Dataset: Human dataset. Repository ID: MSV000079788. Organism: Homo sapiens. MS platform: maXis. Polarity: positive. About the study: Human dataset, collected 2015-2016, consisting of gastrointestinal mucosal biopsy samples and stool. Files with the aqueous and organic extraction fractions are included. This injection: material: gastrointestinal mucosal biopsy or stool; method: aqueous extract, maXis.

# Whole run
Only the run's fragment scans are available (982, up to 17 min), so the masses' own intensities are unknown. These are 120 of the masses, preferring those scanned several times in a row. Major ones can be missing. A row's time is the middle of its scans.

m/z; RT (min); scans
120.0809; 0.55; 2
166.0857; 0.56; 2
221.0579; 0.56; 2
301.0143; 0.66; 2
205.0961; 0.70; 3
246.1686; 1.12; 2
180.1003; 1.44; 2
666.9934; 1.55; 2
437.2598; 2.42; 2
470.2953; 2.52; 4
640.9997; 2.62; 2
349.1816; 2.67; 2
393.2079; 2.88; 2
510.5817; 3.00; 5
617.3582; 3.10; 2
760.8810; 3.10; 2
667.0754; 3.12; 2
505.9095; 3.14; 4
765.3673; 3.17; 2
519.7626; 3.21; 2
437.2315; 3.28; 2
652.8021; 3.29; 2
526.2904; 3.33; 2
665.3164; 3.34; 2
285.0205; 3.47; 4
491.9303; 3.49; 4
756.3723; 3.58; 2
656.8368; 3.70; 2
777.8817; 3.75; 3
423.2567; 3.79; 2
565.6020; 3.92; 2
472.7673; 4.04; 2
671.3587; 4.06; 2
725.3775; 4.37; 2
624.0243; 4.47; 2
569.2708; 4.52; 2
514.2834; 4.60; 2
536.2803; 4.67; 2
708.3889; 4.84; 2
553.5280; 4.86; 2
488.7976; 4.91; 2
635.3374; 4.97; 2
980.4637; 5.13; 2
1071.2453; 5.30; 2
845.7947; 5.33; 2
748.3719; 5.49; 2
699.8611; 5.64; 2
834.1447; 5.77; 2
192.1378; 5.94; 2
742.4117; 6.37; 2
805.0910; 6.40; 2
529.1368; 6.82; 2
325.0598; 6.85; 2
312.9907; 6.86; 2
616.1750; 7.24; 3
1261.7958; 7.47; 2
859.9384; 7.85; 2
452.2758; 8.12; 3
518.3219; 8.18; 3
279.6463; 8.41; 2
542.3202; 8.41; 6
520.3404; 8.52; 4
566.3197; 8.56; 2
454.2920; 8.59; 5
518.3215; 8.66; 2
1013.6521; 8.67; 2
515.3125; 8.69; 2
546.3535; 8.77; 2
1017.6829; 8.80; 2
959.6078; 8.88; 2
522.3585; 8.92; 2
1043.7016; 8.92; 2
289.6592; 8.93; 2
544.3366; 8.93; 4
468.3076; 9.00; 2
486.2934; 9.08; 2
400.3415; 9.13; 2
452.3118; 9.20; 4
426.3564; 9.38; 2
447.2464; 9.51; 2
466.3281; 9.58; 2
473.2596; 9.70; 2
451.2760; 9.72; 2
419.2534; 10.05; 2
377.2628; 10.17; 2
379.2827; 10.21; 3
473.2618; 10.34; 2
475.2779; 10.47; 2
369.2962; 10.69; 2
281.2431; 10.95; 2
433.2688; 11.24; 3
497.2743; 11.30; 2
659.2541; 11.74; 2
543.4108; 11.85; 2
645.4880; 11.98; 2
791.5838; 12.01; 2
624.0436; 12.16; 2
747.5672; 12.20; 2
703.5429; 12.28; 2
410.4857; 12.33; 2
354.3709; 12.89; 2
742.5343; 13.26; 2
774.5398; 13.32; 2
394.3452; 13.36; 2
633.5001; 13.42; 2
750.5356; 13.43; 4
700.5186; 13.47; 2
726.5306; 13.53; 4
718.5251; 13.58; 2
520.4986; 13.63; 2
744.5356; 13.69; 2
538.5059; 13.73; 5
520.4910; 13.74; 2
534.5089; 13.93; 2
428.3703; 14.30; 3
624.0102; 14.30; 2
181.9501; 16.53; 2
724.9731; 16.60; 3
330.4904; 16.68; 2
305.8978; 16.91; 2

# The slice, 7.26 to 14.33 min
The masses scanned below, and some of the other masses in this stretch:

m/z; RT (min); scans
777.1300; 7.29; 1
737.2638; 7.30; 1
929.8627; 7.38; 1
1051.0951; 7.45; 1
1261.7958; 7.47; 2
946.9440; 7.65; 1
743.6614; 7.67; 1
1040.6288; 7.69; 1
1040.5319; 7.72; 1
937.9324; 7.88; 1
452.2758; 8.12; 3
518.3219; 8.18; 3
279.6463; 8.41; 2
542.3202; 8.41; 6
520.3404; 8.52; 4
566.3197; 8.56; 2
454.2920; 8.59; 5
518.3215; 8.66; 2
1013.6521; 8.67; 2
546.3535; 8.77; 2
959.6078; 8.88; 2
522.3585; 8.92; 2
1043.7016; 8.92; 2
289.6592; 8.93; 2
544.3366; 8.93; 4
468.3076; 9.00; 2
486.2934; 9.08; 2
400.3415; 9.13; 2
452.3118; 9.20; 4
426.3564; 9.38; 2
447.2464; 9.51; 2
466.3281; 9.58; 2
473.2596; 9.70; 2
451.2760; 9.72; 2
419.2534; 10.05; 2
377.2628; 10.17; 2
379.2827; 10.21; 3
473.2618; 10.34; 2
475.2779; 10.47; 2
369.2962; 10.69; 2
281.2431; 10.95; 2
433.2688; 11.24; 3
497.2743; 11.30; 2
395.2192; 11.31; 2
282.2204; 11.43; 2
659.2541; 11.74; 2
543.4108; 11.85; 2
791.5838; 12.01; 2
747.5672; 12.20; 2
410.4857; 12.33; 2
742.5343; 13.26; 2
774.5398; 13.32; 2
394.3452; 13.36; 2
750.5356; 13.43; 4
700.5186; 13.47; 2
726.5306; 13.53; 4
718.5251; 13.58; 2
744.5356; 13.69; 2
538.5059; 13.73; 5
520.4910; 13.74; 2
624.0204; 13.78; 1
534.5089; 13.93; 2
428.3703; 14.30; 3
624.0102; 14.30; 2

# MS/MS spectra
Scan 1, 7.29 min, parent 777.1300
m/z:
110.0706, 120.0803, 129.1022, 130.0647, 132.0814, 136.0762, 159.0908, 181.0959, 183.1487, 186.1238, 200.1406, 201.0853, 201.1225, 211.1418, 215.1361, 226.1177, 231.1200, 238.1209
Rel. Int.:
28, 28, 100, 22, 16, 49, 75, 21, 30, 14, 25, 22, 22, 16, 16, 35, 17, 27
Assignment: Fragments with one fitting formula: 159.0908 C10H11N2+, 130.0647 C9H8N+, 110.0706 C5H8N3+. Often a marker: 159.0908 (tryptophan immonium), 130.0647 (indole methylene), 110.0706 (histidine immonium); isomers are possible.

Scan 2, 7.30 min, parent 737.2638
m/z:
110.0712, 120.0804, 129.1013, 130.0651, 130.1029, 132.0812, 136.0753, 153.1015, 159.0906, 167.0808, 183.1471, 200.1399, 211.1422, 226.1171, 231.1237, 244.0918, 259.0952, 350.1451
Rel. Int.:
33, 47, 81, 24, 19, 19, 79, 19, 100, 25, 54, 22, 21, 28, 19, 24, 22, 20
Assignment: Fragments with one fitting formula: 159.0906 C10H11N2+, 136.0753 C8H10NO+, 130.0651 C9H8N+. Often a marker: 159.0906 (tryptophan immonium), 136.0753 (tyrosine immonium), 130.0651 (indole methylene); isomers are possible.

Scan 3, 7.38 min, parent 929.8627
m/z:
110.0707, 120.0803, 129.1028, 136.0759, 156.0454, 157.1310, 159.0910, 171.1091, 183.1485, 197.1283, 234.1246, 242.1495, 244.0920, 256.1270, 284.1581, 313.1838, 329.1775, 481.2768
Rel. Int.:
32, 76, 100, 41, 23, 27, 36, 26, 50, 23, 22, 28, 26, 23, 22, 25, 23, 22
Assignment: Fragments with one fitting formula: 159.0910 C10H11N2+, 136.0759 C8H10NO+, 110.0707 C5H8N3+. Often a marker: 159.0910 (tryptophan immonium), 136.0759 (tyrosine immonium), 110.0707 (histidine immonium); isomers are possible.

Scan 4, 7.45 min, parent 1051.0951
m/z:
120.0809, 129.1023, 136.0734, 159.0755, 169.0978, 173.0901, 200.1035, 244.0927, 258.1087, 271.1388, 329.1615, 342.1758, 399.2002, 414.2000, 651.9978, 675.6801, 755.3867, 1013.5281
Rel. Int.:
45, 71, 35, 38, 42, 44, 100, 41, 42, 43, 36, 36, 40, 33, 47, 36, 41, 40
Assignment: Fragments with one fitting formula: 159.0755 C6H11N2O3+.

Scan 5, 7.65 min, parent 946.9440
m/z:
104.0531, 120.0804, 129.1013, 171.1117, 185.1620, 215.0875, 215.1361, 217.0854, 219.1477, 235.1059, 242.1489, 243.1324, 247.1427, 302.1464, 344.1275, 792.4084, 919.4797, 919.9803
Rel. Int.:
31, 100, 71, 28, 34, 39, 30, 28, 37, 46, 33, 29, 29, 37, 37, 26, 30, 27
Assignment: Unassigned.

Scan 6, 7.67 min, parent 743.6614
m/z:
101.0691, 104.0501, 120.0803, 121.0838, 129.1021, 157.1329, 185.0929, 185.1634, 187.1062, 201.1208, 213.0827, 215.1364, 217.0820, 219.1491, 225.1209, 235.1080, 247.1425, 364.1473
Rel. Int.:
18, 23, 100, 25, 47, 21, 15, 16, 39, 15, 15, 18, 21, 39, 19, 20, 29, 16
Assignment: Fragments with one fitting formula: 157.1329 C8H17N2O+.

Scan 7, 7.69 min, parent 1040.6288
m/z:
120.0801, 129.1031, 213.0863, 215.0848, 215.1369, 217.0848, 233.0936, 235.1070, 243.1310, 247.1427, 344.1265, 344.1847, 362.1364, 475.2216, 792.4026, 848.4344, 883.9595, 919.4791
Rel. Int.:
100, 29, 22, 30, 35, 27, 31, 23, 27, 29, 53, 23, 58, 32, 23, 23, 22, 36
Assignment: Unassigned.

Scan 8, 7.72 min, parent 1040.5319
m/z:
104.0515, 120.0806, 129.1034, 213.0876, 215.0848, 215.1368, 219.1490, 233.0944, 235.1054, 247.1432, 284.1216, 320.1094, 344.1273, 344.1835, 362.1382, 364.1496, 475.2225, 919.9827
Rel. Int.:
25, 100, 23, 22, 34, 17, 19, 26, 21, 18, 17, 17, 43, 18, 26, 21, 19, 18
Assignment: No confident match or formula.

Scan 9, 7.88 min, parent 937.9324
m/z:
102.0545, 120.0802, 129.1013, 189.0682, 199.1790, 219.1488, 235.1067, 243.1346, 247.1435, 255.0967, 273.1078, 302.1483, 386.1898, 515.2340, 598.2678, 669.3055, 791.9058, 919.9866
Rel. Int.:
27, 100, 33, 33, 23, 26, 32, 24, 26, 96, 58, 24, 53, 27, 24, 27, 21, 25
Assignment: Fragments with one fitting formula: 102.0545 C4H8NO2+.

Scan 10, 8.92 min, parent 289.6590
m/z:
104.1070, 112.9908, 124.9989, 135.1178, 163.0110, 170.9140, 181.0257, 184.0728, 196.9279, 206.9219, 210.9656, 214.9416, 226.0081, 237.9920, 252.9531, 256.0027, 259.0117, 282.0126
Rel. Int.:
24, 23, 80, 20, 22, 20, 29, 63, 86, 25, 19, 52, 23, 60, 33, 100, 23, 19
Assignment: No confident match or formula.

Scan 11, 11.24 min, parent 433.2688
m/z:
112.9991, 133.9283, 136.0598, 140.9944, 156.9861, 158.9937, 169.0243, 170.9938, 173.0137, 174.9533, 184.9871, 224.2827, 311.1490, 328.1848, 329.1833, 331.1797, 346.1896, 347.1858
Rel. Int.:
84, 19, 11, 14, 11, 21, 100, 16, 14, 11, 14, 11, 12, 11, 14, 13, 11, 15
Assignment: Ion formula probably C22H42O6P+. A better scan would help confirm this. Some main peaks are unassigned, so the spectrum may be mixed.

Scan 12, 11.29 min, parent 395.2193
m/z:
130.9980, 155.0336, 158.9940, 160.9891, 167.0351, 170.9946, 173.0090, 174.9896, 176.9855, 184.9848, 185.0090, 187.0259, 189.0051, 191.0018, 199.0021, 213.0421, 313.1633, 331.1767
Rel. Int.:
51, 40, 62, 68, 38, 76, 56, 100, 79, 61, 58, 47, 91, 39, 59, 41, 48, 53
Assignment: Fragments with one fitting formula: 155.0336 C7H7O4+.

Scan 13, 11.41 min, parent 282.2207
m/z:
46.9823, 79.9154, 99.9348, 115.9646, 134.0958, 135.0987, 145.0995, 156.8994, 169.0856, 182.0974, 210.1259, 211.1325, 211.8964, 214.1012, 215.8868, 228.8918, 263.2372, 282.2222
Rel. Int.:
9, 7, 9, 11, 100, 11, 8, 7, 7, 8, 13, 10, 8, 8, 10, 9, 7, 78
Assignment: Likely formula C20H27N ([M+H]+, ion C20H28N+).
Peak formulas, by exact mass:
- m/z 134.0958 C9H12N+
- m/z 210.1259 C15H16N+
- m/z 282.2222 C20H28N+ precursor

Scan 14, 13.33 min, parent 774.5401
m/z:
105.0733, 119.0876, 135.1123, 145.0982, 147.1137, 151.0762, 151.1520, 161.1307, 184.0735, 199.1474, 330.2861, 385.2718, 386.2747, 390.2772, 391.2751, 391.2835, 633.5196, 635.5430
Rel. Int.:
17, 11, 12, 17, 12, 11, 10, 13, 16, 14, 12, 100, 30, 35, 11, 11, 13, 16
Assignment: Composition C45H77NO7P+; not identified further.

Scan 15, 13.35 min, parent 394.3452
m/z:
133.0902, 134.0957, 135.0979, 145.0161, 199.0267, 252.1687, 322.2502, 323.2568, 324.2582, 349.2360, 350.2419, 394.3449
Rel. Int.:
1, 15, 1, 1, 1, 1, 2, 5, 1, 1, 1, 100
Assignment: Likely formula C28H43N ([M+H]+, ion C28H44N+). Likely class: Benzene and substituted derivatives. A better scan would help confirm this.
Peak formulas, by exact mass:
- m/z 134.0957 C9H12N+
- m/z 322.2502 C23H32N+
- m/z 394.3449 C28H44N+ precursor

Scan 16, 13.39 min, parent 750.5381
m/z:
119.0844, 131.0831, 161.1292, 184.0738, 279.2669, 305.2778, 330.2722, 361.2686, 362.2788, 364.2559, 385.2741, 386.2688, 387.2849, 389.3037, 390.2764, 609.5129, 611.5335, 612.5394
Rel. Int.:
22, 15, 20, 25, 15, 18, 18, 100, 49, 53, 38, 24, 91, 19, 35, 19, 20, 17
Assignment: Ion formula probably C43H77NO7P+.

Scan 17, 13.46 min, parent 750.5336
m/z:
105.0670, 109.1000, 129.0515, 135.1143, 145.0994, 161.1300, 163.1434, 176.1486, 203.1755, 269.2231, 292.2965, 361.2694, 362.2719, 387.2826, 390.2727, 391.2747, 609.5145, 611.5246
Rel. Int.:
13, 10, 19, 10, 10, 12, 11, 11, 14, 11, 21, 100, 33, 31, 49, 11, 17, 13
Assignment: Precursor loses C2H8NO4P to 609.5145. Fragments with one fitting formula: 163.1434 C7H19N2O2+, 109.1000 C8H13+.

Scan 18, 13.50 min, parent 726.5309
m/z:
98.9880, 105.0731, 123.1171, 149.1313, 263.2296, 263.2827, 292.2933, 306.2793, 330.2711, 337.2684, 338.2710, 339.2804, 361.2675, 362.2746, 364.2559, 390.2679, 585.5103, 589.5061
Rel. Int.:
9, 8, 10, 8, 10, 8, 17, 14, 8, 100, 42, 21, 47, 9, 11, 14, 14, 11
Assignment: Ion formula probably C41H75NO7P+. The selected precursor is its M+2 isotope peak.

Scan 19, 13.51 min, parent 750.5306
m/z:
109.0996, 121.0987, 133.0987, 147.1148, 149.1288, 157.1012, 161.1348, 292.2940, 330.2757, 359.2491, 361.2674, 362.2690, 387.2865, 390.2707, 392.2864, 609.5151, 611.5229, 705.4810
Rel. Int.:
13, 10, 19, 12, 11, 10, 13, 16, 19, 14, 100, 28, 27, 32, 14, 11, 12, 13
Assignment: Fragments with one fitting formula: 157.1012 C12H13+.

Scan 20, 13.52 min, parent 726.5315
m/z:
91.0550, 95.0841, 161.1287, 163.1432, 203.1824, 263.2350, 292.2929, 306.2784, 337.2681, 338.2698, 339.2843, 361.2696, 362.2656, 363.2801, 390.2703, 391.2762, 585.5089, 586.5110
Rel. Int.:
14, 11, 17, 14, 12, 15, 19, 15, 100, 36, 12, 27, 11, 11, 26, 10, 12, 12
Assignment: Ion formula probably C41H75NO7P+. The selected precursor is its M+2 isotope peak.

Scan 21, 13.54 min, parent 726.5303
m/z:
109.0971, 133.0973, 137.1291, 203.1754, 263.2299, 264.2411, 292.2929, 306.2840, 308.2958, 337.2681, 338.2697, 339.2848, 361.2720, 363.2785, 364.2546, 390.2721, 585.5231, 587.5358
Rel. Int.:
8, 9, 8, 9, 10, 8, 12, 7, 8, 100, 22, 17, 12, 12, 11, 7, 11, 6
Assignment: Ion formula probably C41H75NO7P+. The selected precursor is its M+2 isotope peak.

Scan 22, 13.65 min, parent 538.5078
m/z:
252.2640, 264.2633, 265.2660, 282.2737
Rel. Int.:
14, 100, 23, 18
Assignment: Ion formula probably C34H66NO3+. The selected precursor is its M+2 isotope peak.

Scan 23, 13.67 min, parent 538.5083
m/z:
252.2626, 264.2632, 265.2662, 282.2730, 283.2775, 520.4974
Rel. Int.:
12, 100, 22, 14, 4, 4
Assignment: Ion formula probably C34H66NO3+. The selected precursor is its M+2 isotope peak.

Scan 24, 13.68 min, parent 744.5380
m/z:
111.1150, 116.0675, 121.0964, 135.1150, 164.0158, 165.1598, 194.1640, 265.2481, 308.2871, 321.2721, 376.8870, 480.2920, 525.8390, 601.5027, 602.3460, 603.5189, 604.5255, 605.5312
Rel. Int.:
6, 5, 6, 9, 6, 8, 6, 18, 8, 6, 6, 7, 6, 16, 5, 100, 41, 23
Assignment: Precursor loses C2H8NO4P to 603.5189. Fragments with one fitting formula: 121.0964 C4H13N2O2+.

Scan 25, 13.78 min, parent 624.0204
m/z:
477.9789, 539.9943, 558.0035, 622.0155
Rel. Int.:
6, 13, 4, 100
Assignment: Reads as inorganic or metal-containing ion.

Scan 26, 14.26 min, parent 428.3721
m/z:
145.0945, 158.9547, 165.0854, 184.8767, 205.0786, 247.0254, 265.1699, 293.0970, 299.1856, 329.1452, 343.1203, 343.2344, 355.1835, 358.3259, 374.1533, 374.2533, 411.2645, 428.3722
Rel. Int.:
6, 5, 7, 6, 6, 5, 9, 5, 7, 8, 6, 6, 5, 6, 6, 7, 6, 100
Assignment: Ion formula probably C25H50NO4+. A better scan would help confirm this.

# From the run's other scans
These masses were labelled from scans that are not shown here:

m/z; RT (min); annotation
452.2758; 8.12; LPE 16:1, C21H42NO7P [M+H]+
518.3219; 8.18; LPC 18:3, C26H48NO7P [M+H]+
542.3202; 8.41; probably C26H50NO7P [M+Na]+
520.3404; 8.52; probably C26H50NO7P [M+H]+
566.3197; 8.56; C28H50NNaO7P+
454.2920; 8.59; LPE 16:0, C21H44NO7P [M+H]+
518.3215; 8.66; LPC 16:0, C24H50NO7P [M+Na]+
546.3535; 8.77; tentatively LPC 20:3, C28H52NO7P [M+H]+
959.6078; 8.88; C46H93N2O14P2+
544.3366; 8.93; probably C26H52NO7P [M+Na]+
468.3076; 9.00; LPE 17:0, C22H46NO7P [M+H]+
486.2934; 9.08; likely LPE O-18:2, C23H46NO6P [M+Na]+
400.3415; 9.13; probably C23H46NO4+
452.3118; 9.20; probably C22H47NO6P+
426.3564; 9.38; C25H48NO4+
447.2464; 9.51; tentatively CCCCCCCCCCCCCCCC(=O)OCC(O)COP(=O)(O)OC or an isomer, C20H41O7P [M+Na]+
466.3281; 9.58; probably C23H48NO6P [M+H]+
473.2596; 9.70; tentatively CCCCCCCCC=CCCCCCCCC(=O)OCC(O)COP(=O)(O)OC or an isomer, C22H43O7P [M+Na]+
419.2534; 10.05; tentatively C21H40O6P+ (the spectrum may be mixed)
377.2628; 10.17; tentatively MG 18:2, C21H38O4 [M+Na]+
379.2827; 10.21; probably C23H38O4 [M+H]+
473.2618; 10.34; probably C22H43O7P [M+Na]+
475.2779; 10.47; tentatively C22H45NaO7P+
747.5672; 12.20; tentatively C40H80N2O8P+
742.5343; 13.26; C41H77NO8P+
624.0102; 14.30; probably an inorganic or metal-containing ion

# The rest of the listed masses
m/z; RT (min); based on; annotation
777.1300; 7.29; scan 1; unassigned
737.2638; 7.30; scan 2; unassigned
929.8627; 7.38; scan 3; unassigned
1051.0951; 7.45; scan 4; unassigned
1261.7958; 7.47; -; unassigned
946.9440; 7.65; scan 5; unassigned
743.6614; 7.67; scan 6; unassigned
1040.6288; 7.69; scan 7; unassigned
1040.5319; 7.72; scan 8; unassigned
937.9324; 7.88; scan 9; unassigned
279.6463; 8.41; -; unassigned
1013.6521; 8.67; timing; probably [2M+Na]+ of the molecule that gives 518.3215 (LPC 16:0)
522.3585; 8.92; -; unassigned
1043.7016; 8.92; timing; probably [2M+H]+ of the molecule that gives 544.3366 (C26H52NO7P)
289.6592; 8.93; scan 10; unassigned
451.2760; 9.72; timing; probably [M+H]+ of the molecule that gives 473.2596 (tentatively CCCCCCCCC=CCCCCCCCC(=O)OCC(O)COP(=O)(O)OC or an isomer)
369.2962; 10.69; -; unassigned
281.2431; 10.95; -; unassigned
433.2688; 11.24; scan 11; tentatively C22H42O6P+ (the spectrum may be mixed)
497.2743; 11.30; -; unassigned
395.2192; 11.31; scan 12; unassigned
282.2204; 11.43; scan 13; probably C20H27N [M+H]+
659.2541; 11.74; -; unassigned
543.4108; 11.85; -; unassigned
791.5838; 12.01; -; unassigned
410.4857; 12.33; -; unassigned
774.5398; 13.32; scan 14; probably C45H77NO7P+
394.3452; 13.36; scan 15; probably C28H43N [M+H]+
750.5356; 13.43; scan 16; tentatively C43H77NO7P+
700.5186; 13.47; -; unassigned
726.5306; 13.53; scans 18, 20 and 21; perhaps an isotope peak of C41H75NO7P+
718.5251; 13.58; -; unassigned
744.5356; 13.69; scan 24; unassigned
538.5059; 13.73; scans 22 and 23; perhaps an isotope peak of C34H66NO3+
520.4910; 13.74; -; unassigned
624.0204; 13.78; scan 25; probably an inorganic or metal-containing ion
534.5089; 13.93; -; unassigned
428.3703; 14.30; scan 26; tentatively C25H50NO4+

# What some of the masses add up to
- At 8.66 min, 2 masses probably come from one molecule, LPC 16:0 (C24H50NO7P): 518.3215 [M+Na]+ and 1013.6521 [2M+Na]+.
- At 8.93 min, 2 masses probably come from one molecule, C26H52NO7P: 544.3366 [M+Na]+ and 1043.7016 [2M+H]+.
- At 9.70 min, 2 masses probably come from one molecule, tentatively CCCCCCCCC=CCCCCCCCC(=O)OCC(O)COP(=O)(O)OC or an isomer (C22H43O7P): 473.2596 [M+Na]+ and 451.2760 [M+H]+.